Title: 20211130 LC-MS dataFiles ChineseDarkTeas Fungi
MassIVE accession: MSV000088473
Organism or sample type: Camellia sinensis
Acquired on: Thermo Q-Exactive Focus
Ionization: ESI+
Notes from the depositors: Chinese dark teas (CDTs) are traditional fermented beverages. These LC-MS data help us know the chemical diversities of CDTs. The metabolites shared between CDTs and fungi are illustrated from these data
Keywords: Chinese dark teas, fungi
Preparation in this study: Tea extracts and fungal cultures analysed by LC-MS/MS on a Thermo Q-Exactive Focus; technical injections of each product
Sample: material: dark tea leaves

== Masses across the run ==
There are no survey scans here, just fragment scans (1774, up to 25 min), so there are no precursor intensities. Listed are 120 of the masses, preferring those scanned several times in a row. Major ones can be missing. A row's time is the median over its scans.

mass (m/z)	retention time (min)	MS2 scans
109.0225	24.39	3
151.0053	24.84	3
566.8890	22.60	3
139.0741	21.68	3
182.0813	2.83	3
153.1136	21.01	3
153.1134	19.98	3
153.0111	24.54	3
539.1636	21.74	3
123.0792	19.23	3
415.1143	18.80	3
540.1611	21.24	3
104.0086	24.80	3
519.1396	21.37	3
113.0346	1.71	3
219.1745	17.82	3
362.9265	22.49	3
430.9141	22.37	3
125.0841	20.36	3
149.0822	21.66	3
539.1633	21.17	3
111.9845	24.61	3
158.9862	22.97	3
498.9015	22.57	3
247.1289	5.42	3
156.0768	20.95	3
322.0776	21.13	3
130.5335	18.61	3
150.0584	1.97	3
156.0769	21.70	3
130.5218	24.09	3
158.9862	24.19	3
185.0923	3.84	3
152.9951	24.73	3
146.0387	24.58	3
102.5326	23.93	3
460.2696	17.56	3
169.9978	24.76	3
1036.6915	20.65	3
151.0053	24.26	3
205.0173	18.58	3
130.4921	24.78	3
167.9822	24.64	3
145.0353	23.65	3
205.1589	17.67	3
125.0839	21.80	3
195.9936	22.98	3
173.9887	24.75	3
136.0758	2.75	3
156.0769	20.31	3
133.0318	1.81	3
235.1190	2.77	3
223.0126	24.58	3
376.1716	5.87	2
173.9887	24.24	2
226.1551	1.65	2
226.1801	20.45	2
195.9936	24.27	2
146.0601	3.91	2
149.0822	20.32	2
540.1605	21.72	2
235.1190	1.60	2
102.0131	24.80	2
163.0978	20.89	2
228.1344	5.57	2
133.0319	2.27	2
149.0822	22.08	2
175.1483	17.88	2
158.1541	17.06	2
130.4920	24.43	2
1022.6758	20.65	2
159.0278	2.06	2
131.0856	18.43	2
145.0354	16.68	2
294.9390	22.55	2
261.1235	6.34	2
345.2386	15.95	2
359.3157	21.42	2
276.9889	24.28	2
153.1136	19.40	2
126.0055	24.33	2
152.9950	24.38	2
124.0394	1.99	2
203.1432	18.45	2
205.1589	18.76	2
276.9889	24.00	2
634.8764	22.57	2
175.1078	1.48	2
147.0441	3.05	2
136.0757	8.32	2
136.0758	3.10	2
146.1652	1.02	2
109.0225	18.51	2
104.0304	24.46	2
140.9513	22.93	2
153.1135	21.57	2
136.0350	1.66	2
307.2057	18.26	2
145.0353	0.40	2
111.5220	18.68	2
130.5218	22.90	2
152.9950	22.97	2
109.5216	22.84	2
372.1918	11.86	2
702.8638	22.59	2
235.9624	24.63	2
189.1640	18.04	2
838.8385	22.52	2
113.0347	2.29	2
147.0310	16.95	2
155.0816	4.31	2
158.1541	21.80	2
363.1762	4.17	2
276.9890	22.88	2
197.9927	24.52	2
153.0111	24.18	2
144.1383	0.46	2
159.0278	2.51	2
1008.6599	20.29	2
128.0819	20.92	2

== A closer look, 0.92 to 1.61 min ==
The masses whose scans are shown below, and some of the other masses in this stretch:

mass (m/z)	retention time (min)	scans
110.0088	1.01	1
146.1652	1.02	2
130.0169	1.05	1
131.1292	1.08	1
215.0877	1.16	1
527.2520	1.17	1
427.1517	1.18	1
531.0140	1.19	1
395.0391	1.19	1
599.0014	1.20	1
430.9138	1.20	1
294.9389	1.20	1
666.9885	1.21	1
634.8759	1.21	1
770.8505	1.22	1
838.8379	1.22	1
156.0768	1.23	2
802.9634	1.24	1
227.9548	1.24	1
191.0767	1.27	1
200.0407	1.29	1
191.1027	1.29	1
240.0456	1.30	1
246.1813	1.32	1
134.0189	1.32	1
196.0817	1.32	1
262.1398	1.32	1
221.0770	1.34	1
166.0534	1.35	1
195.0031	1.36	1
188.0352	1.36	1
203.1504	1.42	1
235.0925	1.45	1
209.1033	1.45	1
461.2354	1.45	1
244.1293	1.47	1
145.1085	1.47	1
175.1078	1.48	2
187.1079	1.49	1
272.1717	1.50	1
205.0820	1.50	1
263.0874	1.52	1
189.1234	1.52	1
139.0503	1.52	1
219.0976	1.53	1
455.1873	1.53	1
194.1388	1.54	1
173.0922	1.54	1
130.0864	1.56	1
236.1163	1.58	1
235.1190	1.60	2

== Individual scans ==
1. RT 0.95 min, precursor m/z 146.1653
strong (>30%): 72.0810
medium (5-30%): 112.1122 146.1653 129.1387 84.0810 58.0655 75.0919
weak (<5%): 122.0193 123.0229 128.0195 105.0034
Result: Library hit: spermidine; C7H19N3; [M+H]+; NCCCCNCCCN. Isomers are not excluded.
Peaks:
58.0655: C3H8N+
72.0810: C4H10N+
75.0919: C3H11N2+
129.1387: C7H17N2+
146.1653: C7H20N3+ precursor

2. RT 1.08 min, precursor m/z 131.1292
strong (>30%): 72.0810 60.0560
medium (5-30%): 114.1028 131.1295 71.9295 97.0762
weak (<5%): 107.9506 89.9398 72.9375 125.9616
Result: Best structure, with high confidence: Agmatine, N=C(N)NCCCCN (C5H14N4, [M+H]+). (p = 0.94). Class: Organonitrogen compounds.
Candidates for C5H14N4 [M+H]+, with the chance of each:
94% Agmatine, N=C(N)NCCCCN
6% none of these
Peaks:
72.0810: C4H10N+
114.1028: C5H12N3+
131.1295: C5H15N4+ precursor

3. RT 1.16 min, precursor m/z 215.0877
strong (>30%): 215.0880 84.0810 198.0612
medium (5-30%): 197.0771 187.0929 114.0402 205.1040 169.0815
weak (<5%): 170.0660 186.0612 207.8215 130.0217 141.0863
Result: Neutral losses: NH3 to 198.0612, H2O to 197.0771, CO to 187.0929.

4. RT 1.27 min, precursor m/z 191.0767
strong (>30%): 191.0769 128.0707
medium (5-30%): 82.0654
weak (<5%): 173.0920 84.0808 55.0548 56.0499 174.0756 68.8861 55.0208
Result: No annotation.

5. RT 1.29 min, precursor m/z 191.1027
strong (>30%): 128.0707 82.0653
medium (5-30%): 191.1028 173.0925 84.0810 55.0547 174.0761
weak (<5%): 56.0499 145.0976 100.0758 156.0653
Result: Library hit: 2,6-diaminopimelic acid; C7H14N2O4; [M+H]+; NC(CCCC(N)C(=O)O)C(=O)O. A positional isomer or stereoisomer could give the same spectrum.
Peaks:
55.0547: C4H7+
56.0499: C3H6N+
82.0653: C5H8N+
84.0810: C5H10N+
100.0758: C5H10NO+
128.0707: C6H10NO2+
145.0976: C6H13N2O2+
156.0653: C7H10NO3+
173.0925: C7H13N2O3+
174.0761: C7H12NO4+
191.1028: C7H15N2O4+ precursor

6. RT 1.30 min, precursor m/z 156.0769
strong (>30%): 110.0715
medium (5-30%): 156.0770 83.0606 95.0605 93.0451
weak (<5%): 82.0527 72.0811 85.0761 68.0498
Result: [M+H]+, C6H9N3O2, NC(Cc1cnc[nH]1)C(=O)O, histidine [level 2] No standard was run, so an isomer is possible. (Organic acids and derivatives / Carboxylic acids and derivatives).
Peaks:
83.0606: C4H7N2+
93.0451: C5H5N2+
95.0605: C5H7N2+
110.0715: C5H8N3+ histidine immonium
156.0770: C6H10N3O2+ precursor

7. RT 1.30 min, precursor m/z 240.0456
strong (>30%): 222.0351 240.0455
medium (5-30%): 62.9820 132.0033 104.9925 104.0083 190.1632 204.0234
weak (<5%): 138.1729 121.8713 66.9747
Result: Ranked ion formulas (unconfirmed): C7H15NO4PS+, score 0.11. Neutral losses: H2O to 222.0351.

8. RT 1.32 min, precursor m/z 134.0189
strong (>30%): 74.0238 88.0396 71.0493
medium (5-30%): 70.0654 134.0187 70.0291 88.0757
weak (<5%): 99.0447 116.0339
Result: Not annotated.

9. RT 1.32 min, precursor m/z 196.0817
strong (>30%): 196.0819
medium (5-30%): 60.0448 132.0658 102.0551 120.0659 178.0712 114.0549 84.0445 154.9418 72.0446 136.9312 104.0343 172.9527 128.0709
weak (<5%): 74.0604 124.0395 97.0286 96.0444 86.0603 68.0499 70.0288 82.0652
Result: C6H14NO6+; most likely C6H13NO6 as [M+H]+. No structure assigned. (p = 0.97).
Candidates for C6H13NO6 [M+H]+, with the chance of each:
14% NC(C(O)C(=O)O)C(O)C(O)CO (in silico)
5% Glucosaminate, NC(C(=O)O)C(O)C(O)C(O)CO
81% none of these
Peaks:
60.0448: C2H6NO+
68.0499: C4H6N+
70.0288: C3H4NO+
72.0446: C3H6NO+
74.0604: C3H8NO+
82.0652: C5H8N+
84.0445: C4H6NO+
86.0603: C4H8NO+
96.0444: C5H6NO+
97.0286: C5H5O2+
102.0551: C4H8NO2+
104.0343: C3H6NO3+
114.0549: C5H8NO2+
120.0659: C4H10NO3+
124.0395: C6H6NO2+
132.0658: C5H10NO3+
178.0712: C6H12NO5+
196.0819: C6H14NO6+ precursor

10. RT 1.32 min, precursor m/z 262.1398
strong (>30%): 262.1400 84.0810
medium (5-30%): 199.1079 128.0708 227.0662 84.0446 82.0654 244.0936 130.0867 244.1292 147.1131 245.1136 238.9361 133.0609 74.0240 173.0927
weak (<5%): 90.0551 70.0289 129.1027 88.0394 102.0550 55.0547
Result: C10H20N3O5+; most likely C10H19N3O5 as [M+H]+. No structure assigned. (p = 0.92). Class: Carboxylic acids and derivatives.
Candidates for C10H19N3O5 [M+H]+, with the chance of each:
54% CC(NC(=O)C(N)CCCC(N)C(=O)O)C(=O)O
46% none of these
Peaks:
70.0289: C3H4NO+
74.0240: C2H4NO2+
82.0654: C5H8N+
84.0446: C4H6NO+
84.0810: C5H10N+
88.0394: C3H6NO2+
90.0551: C3H8NO2+
128.0708: C6H10NO2+
129.1027: C6H13N2O+
130.0867: C6H12NO2+
133.0609: C4H9N2O3+
147.1131: C6H15N2O2+
173.0927: C7H13N2O3+
199.1079: C9H15N2O3+
244.1292: C10H18N3O4+
245.1136: C10H17N2O5+
262.1400: C10H20N3O5+ precursor

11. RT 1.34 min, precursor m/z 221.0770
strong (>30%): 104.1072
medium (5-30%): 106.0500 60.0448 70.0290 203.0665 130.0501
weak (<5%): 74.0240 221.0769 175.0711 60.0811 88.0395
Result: Best ion formula, uncertain: C7H13N2O6+. Much of the strong signal is not assigned to this ion.

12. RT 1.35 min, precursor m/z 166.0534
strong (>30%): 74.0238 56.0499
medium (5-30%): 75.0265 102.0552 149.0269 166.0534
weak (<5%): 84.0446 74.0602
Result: [M+H]+, C5H11NO3S, CS(=O)CCC(N)C(=O)O, Methionine sulfoxide [level 2].
Peaks:
56.0499: C3H6N+
74.0238: C2H4NO2+
74.0602: C3H8NO+
84.0446: C4H6NO+
102.0552: C4H8NO2+
149.0269: C5H9O3S+
166.0534: C5H12NO3S+ precursor

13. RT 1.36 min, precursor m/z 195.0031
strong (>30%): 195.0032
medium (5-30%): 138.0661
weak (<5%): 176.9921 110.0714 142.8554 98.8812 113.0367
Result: Best ion formula, uncertain: C3H9NaO6P+.

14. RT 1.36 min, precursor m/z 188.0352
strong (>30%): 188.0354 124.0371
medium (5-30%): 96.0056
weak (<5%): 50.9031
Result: Comes out with scan 12, and the two masses fit one molecule, C5H11NO3S, as [M+H]+ there and [M+Na]+ here. [M+Na]+ of C5H11NO3S; best candidate, uncertain: Methionine sulfoxide, C[S+]([O-])CCC(N)C(=O)O. (p = 0.66). Class: Carboxylic acids and derivatives.
Candidates for C5H11NO3S [M+Na]+, with the chance of each:
66% Methionine sulfoxide, C[S+]([O-])CCC(N)C(=O)O
34% none of these
Peaks:
96.0056: C2H3NNaO2+
124.0371: C4H7NNaO2+
188.0354: C5H11NNaO3S+ precursor

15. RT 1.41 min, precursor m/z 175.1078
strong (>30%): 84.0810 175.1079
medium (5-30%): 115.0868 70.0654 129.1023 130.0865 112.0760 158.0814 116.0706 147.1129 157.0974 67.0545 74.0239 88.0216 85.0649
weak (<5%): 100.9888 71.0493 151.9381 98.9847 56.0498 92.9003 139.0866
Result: C7H15N2O3+; most likely C7H14N2O3 as [M+H]+. No structure assigned. (p = 0.93). Class: Carboxylic acids and derivatives.
Peaks:
67.0545: C5H7+
70.0654: C4H8N+
74.0239: C2H4NO2+
84.0810: C5H10N+
85.0649: C5H9O+
112.0760: C6H10NO+
115.0868: C5H11N2O+
116.0706: C5H10NO2+
129.1023: C6H13N2O+
130.0865: C6H12NO2+
147.1129: C6H15N2O2+
157.0974: C7H13N2O2+
158.0814: C7H12NO3+
175.1079: C7H15N2O3+ precursor

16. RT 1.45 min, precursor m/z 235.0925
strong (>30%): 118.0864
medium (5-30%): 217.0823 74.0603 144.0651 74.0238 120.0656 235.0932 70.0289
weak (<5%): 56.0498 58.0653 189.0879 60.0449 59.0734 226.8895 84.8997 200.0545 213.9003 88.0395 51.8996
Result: C8H15N2O6+; most likely C8H14N2O6 as [M+H]+. No structure assigned. (p = 0.97).
Candidates for C8H14N2O6 [M+H]+, with the chance of each:
28% beta-aspartyl-threonine, CC(O)C(NC(=O)CC(N)C(=O)O)C(=O)O
5% aspartylthreonine, CC(O)C(NC(=O)C(N)CC(=O)O)C(=O)O
67% none of these
Peaks:
56.0498: C3H6N+
70.0289: C3H4NO+
74.0238: C2H4NO2+
74.0603: C3H8NO+
118.0864: C5H12NO2+
120.0656: C4H10NO3+
144.0651: C6H10NO3+
217.0823: C8H13N2O5+
235.0932: C8H15N2O6+ precursor

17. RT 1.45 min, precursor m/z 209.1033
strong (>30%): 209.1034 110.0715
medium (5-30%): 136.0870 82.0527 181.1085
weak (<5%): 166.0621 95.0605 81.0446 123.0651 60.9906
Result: Composition C9H13N4O2+; not identified further. (p = 1.00). Class: Carboxylic acids and derivatives.
Peaks:
81.0446: C4H5N2+
95.0605: C5H7N2+
110.0715: C5H8N3+
136.0870: C7H10N3+
166.0621: C7H8N3O2+
181.1085: C8H13N4O+
209.1034: C9H13N4O2+ precursor

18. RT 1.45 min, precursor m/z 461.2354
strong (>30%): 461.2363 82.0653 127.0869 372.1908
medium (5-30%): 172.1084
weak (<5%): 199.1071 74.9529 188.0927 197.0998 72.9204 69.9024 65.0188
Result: Best ion formula, uncertain: C18H33N6O8+. (p = 0.60).
Candidates for C18H32N6O8 [M+H]+, with the chance of each:
12% CC(NC(=O)C(N)CCCC(N)C(N)=O)C(=O)NC(C)C(=O)NC(CCC(=O)O)C(=O)O (in silico)
88% none of these
Peaks:
82.0653: C5H8N+
127.0869: C6H11N2O+
172.1084: C7H14N3O2+
461.2363: C18H33N6O8+ precursor

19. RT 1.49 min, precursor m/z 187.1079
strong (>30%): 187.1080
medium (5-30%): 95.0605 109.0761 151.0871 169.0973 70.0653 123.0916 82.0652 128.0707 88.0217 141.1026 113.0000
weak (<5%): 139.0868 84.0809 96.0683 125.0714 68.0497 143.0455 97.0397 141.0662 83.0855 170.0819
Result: C8H15N2O3+; most likely C8H14N2O3 as [M+H]+. No structure assigned. (p = 0.86).
Peaks:
68.0497: C4H6N+
70.0653: C4H8N+
82.0652: C5H8N+
83.0855: C6H11+
84.0809: C5H10N+
95.0605: C5H7N2+
97.0397: C4H5N2O+
109.0761: C6H9N2+
123.0916: C7H11N2+
125.0714: C6H9N2O+
128.0707: C6H10NO2+
139.0868: C7H11N2O+
141.0662: C6H9N2O2+
141.1026: C7H13N2O+
143.0455: C5H7N2O3+
151.0871: C8H11N2O+
169.0973: C8H13N2O2+
170.0819: C8H12NO3+
187.1080: C8H15N2O3+ precursor

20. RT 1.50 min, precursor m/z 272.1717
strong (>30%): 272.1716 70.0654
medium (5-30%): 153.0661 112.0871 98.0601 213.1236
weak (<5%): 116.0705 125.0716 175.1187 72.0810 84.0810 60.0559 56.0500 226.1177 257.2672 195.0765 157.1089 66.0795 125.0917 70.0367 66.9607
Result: C11H22N5O3+; most likely C11H21N5O3 as [M+H]+. No structure assigned. (p = 0.95). Class: Carboxylic acids and derivatives.
Candidates for C11H21N5O3 [M+H]+, with the chance of each:
40% NC(N)=NCCCC(N)C(=O)N1CCCC1C(=O)O
7% Prolylarginine, N=C(N)NCCCC(NC(=O)C1CCCN1)C(=O)O
53% none of these
Peaks:
70.0654: C4H8N+
72.0810: C4H10N+
84.0810: C5H10N+
98.0601: C5H8NO+
112.0871: C5H10N3+
116.0705: C5H10NO2+
125.0716: C6H9N2O+
153.0661: C7H9N2O2+
175.1187: C6H15N4O2+
213.1236: C10H17N2O3+
272.1716: C11H22N5O3+ precursor

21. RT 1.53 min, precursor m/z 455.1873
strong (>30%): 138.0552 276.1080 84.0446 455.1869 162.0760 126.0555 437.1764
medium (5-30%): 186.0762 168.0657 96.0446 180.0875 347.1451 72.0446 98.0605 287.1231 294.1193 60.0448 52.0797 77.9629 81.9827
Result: [M+H]+ of C17H30N2O12; probably (NAG)(MUR)-None, CC(=O)NC1C(OC2C(CO)OC(O)C(N)C2OC(C)C(=O)O)OC(CO)C(O)C1O or a near isomer. (p = 0.90).
Peaks:
60.0448: C2H6NO+
72.0446: C3H6NO+
84.0446: C4H6NO+
96.0446: C5H6NO+
98.0605: C5H8NO+
126.0555: C6H8NO2+
138.0552: C7H8NO2+
162.0760: C6H12NO4+
168.0657: C8H10NO3+
180.0875: C6H14NO5+
186.0762: C8H12NO4+
276.1080: C11H18NO7+
294.1193: C11H20NO8+
347.1451: C14H23N2O8+
437.1764: C17H29N2O11+
455.1869: C17H31N2O12+ precursor

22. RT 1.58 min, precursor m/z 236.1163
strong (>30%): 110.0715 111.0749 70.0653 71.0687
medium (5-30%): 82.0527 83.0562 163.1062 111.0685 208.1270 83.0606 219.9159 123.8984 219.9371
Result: Small ions: 110.0715 C5H8N3+, 83.0606 C4H7N2+, 70.0653 C4H8N+. Often a marker: 110.0715 (histidine immonium), 70.0653 (proline immonium); isomers are possible.

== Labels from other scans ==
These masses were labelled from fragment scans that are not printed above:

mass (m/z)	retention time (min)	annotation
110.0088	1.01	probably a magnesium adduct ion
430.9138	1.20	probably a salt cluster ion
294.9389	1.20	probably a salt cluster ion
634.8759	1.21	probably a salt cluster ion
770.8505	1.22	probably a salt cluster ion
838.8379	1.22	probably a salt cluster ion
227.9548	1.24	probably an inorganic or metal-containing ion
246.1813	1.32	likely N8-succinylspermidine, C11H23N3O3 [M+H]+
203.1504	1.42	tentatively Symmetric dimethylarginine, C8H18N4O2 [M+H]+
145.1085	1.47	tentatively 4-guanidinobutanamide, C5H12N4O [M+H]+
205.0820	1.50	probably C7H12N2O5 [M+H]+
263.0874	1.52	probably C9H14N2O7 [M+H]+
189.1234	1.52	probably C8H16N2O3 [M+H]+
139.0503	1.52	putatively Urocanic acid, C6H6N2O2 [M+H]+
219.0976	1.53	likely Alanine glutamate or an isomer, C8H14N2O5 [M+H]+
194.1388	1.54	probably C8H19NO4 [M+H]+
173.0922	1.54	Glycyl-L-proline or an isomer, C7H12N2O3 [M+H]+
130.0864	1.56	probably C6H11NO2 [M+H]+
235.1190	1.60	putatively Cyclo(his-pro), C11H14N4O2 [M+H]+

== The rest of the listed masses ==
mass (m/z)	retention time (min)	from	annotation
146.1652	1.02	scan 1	putatively spermidine, C7H19N3 [M+H]+
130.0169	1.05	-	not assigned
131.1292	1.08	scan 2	Agmatine, C5H14N4 [M+H]+
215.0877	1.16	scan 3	not assigned
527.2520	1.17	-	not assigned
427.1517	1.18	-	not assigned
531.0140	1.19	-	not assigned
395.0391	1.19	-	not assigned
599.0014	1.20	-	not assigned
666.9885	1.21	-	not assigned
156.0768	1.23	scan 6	putatively histidine, C6H9N3O2 [M+H]+
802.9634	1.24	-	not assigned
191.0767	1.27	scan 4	not assigned
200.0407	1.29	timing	probably [M+2Na-H]+ of the molecule that gives 156.0768 (putatively histidine)
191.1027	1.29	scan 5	putatively 2,6-diaminopimelic acid, C7H14N2O4 [M+H]+
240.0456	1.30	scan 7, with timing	probably [M+2Na-H]+ of the molecule that gives 196.0817 (C6H13NO6)
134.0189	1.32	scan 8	not assigned
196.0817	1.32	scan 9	probably C6H13NO6 [M+H]+
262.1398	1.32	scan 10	probably C10H19N3O5 [M+H]+
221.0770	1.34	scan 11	tentatively C7H13N2O6+ (the spectrum may be mixed)
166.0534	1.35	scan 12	putatively Methionine sulfoxide, C5H11NO3S [M+H]+
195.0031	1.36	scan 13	tentatively C3H9NaO6P+
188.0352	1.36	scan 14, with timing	probably [M+Na]+ of the molecule that gives 166.0534 (putatively Methionine sulfoxide)
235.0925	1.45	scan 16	probably C8H14N2O6 [M+H]+
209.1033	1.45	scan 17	C9H13N4O2+
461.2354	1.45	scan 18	tentatively C18H33N6O8+
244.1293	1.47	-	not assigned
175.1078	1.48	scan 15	probably C7H14N2O3 [M+H]+
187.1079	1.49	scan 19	probably C8H14N2O3 [M+H]+
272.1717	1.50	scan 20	probably C11H21N5O3 [M+H]+
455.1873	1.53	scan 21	likely (NAG)(MUR)-None or an isomer, C17H30N2O12 [M+H]+
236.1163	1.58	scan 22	not assigned

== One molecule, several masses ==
- At 1.23 min, 2 masses probably come from one molecule, putatively histidine (C6H9N3O2): 156.0768 [M+H]+ and 200.0407 [M+2Na-H]+.
- At 1.32 min, 2 masses probably come from one molecule, C6H13NO6: 196.0817 [M+H]+ and 240.0456 [M+2Na-H]+.
- At 1.35 min, 2 masses probably come from one molecule, putatively Methionine sulfoxide (C5H11NO3S): 166.0534 [M+H]+ and 188.0352 [M+Na]+.